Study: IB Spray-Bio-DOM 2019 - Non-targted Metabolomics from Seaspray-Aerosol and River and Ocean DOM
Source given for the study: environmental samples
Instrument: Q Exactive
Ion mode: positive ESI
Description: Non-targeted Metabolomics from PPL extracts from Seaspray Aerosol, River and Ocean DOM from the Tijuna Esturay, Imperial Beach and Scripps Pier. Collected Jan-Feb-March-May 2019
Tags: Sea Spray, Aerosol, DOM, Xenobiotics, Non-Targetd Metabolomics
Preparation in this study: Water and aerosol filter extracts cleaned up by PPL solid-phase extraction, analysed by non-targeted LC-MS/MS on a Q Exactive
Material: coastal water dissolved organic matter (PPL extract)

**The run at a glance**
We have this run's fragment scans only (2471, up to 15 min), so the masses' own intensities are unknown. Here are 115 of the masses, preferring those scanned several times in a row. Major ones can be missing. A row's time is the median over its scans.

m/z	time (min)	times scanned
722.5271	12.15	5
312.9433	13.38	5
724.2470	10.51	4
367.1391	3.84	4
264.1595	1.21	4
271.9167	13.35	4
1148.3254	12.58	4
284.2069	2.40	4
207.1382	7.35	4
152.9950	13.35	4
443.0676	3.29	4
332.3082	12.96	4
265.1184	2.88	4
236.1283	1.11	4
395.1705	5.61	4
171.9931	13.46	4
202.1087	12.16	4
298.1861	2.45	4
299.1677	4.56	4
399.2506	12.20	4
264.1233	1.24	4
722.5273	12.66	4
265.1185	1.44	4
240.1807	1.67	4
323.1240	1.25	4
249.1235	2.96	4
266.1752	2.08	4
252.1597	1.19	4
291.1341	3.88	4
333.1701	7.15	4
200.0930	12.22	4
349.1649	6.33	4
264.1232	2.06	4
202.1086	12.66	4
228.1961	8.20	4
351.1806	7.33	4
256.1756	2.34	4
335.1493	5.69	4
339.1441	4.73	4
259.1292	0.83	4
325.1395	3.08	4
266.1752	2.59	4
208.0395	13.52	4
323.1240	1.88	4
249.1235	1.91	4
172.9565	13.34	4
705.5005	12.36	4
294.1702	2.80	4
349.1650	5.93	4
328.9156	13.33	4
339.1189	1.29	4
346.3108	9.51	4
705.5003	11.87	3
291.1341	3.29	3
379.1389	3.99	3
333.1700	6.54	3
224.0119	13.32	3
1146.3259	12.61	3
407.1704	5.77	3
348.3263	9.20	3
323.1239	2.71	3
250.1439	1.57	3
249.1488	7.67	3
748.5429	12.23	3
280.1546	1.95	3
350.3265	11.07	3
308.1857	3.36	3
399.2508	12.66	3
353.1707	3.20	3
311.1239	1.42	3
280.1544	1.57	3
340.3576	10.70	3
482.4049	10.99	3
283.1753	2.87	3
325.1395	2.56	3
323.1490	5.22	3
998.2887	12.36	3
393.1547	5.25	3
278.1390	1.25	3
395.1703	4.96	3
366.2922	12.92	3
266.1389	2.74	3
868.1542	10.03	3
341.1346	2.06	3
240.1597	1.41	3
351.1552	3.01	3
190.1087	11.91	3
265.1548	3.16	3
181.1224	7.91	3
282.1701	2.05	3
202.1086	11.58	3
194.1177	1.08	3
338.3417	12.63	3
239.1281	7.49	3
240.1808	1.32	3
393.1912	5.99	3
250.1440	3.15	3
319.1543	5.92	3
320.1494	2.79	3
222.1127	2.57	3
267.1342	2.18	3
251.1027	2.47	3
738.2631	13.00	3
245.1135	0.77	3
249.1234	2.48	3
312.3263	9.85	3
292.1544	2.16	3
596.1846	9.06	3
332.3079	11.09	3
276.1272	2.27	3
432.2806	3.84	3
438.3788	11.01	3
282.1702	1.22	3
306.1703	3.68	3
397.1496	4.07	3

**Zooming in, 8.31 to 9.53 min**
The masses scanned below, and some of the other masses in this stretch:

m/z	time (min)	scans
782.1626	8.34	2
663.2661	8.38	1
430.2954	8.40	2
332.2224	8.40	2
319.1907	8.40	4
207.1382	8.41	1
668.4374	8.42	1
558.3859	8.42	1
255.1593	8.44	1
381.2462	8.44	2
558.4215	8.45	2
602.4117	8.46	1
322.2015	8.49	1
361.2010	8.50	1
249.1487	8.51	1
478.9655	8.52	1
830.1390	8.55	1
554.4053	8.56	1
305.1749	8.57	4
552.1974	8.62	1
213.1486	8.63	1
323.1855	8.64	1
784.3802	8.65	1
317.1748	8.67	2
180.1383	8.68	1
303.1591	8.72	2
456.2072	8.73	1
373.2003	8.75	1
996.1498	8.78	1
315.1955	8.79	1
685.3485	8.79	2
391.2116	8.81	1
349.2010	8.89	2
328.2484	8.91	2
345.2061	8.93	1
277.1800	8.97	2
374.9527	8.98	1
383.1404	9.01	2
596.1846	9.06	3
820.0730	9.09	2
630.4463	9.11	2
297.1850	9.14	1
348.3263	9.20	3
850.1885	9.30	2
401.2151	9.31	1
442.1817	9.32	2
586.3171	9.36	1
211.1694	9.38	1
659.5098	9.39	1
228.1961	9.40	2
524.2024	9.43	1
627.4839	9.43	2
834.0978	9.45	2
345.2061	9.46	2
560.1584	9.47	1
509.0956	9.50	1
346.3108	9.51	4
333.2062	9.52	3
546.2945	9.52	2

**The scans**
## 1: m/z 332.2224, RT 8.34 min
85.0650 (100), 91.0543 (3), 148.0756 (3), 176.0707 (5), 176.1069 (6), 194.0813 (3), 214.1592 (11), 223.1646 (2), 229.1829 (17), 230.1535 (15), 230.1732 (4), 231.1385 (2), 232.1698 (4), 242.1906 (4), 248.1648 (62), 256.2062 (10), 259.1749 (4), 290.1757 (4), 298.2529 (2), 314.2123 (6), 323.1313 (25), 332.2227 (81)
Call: Peaks explained: 256.2062 C18H26N+, 248.1648 C15H22NO2+, 230.1535 C15H20NO+, 214.1592 C15H20N+, 176.1069 C11H14NO+, 85.0650 C5H9O+. Best ion formula, uncertain: C20H30NO3+. Confidence 0.84.

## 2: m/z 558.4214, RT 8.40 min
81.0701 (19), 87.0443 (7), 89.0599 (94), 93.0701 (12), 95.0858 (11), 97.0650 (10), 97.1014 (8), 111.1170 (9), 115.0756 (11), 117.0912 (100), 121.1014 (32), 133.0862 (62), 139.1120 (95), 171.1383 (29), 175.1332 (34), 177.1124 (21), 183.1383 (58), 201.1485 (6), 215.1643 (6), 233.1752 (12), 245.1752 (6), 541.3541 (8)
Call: Peaks explained: 139.1120 C9H15O+, 117.0912 C6H13O2+. Ion C27H60NO10+, likely [M+NH4]+ of C27H56O10; structure open. Confidence 0.90.

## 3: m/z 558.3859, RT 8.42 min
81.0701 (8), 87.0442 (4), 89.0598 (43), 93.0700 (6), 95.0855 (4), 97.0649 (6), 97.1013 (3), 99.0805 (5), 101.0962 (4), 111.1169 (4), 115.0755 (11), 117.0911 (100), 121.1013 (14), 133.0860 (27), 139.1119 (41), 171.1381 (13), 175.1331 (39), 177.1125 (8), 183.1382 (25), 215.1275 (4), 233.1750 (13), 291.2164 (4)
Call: Ion C26H56NO11+, likely [M+NH4]+ of C26H52O11; structure open. Confidence 0.95.

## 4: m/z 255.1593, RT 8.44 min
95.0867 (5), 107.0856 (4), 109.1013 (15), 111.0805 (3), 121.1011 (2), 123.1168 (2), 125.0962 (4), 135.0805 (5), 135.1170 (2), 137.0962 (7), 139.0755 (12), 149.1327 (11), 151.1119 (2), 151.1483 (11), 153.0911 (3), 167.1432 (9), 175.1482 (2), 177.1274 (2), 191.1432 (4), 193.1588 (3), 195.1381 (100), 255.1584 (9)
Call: Fragment formulas: 195.1381 C12H19O2+, 149.1327 C11H17+, 139.0755 C8H11O2+, 109.1013 C8H13+. Ion formula C14H23O4+; adduct and structure open. Confidence 0.99.

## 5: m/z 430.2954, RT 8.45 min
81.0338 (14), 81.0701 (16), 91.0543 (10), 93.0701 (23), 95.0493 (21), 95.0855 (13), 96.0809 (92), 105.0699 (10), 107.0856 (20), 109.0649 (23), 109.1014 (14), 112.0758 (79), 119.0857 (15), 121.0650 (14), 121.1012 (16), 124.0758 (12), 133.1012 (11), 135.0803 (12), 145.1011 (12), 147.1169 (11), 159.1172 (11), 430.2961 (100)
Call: Ion formula C26H40NO4+; adduct and structure open. Confidence 1.00.

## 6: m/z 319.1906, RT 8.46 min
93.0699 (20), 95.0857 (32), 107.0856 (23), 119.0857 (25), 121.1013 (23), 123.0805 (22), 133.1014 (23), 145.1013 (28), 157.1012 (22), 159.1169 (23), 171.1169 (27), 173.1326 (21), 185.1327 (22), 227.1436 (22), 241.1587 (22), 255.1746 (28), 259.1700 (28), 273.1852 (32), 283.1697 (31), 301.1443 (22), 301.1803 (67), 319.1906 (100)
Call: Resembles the [M+H]+ spectrum of parthenolide (C=C1C(=O)OC2C1CCC(C)=CCCC1(C)OC21, m/z 249.1485); the precursor differs by +C4H6O. Formula C19H26O4, [M+H]+. The link is tentative.

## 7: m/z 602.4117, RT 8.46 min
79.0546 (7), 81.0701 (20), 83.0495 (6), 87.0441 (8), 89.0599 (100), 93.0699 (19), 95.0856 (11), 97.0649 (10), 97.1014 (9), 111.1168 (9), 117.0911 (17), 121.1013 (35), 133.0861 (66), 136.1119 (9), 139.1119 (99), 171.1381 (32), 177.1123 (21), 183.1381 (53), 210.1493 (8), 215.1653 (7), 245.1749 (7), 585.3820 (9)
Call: Fragment formulas: 183.1381 C11H19O2+, 139.1119 C9H15O+, 133.0861 C6H13O3+, 89.0599 C4H9O2+. Ion C28H60NO12+, likely [M+NH4]+ of C28H56O12; structure open. Confidence 0.99. Class: Fatty Acyls.

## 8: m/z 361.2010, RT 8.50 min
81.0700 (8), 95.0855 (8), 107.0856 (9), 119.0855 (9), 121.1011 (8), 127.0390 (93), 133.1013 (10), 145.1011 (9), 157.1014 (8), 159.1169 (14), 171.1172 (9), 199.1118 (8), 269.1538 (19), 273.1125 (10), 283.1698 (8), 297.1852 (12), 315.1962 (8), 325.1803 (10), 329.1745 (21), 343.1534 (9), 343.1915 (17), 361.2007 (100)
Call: Ion formula C21H29O5+; adduct and structure open. Confidence 1.00.

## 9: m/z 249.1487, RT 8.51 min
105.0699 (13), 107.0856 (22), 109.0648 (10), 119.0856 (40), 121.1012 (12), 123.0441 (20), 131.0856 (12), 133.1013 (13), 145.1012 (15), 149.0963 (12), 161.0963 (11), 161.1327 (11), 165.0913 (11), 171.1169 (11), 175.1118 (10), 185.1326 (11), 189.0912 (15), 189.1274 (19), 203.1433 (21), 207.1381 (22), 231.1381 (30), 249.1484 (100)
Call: Ion C15H21O3+, likely [M+H]+ of C15H20O3; structure open. Confidence 0.84.
Candidates for C15H20O3 [M+H]+, with the chance of each: parthenolide, C=C1C(=O)OC2C1CCC(C)=CCCC1(C)OC21 0.14; Terrecyclic Acid, C=C1C(=O)CC2C3CCC(C(=O)O)C12CC3(C)C 0.07; Glechomafuran, Cc1coc2c1CC1OC1(C)CCC1OC1(C)C2 0.03; CC1(C)CC23C4CCC1C2CC(=O)C3(C)OC4=O 0.03; not listed 0.73

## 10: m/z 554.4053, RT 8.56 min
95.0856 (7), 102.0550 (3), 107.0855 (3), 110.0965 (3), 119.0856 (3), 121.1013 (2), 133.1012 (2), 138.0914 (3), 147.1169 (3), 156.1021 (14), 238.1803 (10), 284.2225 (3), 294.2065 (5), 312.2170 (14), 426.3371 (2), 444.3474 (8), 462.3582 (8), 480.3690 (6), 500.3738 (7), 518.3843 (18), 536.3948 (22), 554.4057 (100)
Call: Ion formula C31H56NO7+; adduct and structure open. Confidence 0.91.

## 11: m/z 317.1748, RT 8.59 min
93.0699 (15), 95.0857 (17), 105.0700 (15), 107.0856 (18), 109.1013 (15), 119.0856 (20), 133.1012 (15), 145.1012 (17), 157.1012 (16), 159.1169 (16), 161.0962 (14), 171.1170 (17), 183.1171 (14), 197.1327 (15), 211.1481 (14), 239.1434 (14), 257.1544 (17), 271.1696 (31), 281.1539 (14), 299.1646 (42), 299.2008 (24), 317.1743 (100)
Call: Ion formula C19H25O4+; adduct and structure open. Confidence 1.00.

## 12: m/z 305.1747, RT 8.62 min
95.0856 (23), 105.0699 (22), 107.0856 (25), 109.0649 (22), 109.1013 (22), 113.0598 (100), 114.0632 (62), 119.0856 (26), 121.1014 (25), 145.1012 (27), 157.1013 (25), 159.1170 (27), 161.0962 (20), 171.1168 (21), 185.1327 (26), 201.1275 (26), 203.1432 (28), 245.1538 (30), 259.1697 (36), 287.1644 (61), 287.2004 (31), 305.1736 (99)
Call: Ion formula C18H25O4+; adduct and structure open. Confidence 0.99.

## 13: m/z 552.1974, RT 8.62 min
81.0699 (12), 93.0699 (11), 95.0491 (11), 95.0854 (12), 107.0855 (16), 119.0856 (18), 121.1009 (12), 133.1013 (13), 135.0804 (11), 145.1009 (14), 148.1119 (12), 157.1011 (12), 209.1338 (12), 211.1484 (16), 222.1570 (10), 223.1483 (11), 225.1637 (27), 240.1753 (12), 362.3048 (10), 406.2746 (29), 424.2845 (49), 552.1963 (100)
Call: Small ions: 148.1119 C10H14N+, 145.1009 C11H13+, 133.1013 C10H13+, 119.0856 C9H11+, 107.0855 C8H11+.

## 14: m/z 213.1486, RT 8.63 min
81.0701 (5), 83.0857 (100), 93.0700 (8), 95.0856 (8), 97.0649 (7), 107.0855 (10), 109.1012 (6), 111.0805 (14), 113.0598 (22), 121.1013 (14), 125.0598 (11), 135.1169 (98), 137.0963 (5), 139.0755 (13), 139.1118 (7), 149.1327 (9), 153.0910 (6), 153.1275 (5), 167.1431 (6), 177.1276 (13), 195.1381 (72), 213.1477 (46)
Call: Peaks explained: 135.1169 C10H15+, 83.0857 C6H11+. Ion C12H21O3+, likely [M+H]+ of C12H20O3; structure open. Confidence 0.78.

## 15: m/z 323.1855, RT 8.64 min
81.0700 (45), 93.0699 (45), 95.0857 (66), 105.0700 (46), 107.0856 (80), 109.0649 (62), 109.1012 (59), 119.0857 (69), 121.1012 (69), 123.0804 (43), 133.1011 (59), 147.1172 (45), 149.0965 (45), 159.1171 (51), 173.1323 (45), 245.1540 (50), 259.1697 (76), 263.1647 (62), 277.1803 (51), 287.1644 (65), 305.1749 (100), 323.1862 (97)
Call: Ion C18H27O5+, likely [M+H]+ of C18H26O5; structure open. Confidence 0.89.

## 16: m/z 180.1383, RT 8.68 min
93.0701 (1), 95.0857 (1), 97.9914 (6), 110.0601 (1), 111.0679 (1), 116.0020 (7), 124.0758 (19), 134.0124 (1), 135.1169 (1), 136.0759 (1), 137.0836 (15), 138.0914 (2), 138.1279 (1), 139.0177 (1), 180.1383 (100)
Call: Fragment formulas: 138.0914 C8H12NO+, 136.0759 C8H10NO+, 124.0758 C7H10NO+. Ion formula C11H18NO+; adduct and structure open. Confidence 1.00.

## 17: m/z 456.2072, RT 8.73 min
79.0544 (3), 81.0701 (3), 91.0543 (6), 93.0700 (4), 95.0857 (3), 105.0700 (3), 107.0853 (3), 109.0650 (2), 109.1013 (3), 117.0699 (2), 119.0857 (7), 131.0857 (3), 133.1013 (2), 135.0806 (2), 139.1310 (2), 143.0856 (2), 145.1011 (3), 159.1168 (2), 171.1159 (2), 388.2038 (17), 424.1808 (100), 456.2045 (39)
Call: Best ion formula, uncertain: C24H36Cl2NO3+. Confidence 0.52.

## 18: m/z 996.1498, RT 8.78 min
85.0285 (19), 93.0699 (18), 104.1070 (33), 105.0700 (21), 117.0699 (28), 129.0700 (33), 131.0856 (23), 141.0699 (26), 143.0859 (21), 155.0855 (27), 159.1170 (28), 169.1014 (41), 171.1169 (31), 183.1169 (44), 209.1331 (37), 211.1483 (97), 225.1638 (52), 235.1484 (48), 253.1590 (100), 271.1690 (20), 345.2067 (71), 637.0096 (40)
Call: Small ions: 171.1169 C13H15+, 169.1014 C13H13+, 159.1170 C12H15+, 129.0700 C10H9+, 104.1070 C5H14NO+.

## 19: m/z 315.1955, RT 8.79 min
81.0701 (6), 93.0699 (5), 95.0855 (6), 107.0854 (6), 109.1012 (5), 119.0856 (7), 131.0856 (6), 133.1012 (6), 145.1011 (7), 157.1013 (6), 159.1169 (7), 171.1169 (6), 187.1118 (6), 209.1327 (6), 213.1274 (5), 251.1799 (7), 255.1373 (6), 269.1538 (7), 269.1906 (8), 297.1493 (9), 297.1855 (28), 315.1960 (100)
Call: Ion formula C20H27O3+; adduct and structure open. Confidence 1.00.

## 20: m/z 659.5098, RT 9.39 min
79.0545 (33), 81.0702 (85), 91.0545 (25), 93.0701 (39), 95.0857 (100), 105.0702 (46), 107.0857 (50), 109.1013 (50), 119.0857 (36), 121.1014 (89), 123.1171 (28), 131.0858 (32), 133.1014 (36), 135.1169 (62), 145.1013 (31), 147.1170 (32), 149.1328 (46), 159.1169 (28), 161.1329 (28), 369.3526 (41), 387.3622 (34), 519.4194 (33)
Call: Best ion formula, uncertain: C37H71O9+. Another ion of the same compound would help confirm this. Confidence 0.67.

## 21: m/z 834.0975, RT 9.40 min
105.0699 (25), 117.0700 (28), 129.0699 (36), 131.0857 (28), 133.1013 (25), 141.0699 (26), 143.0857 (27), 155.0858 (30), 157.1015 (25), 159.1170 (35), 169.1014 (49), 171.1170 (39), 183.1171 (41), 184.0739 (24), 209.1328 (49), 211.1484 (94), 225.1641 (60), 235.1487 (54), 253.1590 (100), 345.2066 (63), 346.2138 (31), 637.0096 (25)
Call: Small ions: 171.1170 C13H15+, 169.1014 C13H13+, 159.1170 C12H15+, 155.0858 C12H11+, 129.0699 C10H9+.

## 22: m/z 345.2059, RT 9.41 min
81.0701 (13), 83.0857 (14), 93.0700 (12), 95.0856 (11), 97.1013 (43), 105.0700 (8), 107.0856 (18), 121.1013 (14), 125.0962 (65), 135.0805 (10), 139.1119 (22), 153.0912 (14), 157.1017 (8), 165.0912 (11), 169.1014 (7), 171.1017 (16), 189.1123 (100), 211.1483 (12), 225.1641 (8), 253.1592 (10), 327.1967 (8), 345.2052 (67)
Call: Ion formula C21H29O4+; adduct and structure open. A better scan would help confirm this. Confidence 0.91.

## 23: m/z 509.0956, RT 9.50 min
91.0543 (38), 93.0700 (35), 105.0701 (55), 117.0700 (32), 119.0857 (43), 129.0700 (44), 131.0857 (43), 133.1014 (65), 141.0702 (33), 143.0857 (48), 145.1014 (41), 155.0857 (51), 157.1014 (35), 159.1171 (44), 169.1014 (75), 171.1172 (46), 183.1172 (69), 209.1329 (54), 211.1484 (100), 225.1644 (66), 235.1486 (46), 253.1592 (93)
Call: Candidate ion formulas, none certain: C19H25O14S+, score 0.86. Small ions: 169.1014 C13H13+, 155.0857 C12H11+, 143.0857 C11H11+, 133.1014 C10H13+, 105.0701 C8H9+.

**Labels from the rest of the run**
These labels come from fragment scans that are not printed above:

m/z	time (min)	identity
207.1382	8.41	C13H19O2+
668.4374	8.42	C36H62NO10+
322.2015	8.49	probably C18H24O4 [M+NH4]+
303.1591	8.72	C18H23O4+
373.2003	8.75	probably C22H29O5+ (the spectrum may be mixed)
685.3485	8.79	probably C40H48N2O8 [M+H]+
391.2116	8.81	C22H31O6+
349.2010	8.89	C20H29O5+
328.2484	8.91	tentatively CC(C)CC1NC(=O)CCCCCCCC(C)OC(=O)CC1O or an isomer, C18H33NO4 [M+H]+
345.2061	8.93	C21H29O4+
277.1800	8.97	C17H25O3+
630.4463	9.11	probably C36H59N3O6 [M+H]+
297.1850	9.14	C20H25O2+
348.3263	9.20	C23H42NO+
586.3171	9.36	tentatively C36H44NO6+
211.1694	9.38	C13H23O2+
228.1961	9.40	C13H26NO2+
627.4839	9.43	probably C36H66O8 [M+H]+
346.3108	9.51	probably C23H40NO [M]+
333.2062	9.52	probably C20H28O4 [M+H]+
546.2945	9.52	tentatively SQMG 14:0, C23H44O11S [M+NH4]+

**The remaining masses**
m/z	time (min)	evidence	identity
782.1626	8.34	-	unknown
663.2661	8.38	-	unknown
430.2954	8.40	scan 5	C26H40NO4+
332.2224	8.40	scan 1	tentatively C20H30NO3+
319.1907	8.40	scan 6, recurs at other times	probably C19H26O4 [M+H]+ (perhaps background, or a peak's tail)
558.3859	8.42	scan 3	probably C26H52O11 [M+NH4]+, in a PEG-type series, so probably a contaminant
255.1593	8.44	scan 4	C14H23O4+
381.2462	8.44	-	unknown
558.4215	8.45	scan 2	probably C27H56O10 [M+NH4]+
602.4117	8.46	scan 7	probably C28H56O12 [M+NH4]+, in a PEG-type series, so probably a contaminant
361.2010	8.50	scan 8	C21H29O5+
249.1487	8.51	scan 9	probably C15H20O3 [M+H]+
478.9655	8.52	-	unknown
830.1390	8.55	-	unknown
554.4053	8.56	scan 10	C31H56NO7+
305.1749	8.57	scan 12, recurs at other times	C18H25O4+ (perhaps background, or a peak's tail)
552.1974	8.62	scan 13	unknown
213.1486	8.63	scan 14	probably C12H20O3 [M+H]+
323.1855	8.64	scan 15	probably C18H26O5 [M+H]+
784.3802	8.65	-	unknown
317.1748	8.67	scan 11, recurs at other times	C19H25O4+ (perhaps background, or a peak's tail)
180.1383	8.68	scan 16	C11H18NO+
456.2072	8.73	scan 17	tentatively C24H36Cl2NO3+
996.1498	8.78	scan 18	unknown
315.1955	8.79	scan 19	C20H27O3+
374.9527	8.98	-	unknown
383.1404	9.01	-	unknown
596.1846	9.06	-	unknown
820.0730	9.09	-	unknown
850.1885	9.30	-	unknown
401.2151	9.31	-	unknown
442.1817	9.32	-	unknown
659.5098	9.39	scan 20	tentatively C37H71O9+
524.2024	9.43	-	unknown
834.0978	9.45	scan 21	unknown
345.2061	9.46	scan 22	probably C21H29O4+
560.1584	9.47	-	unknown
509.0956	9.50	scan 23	unknown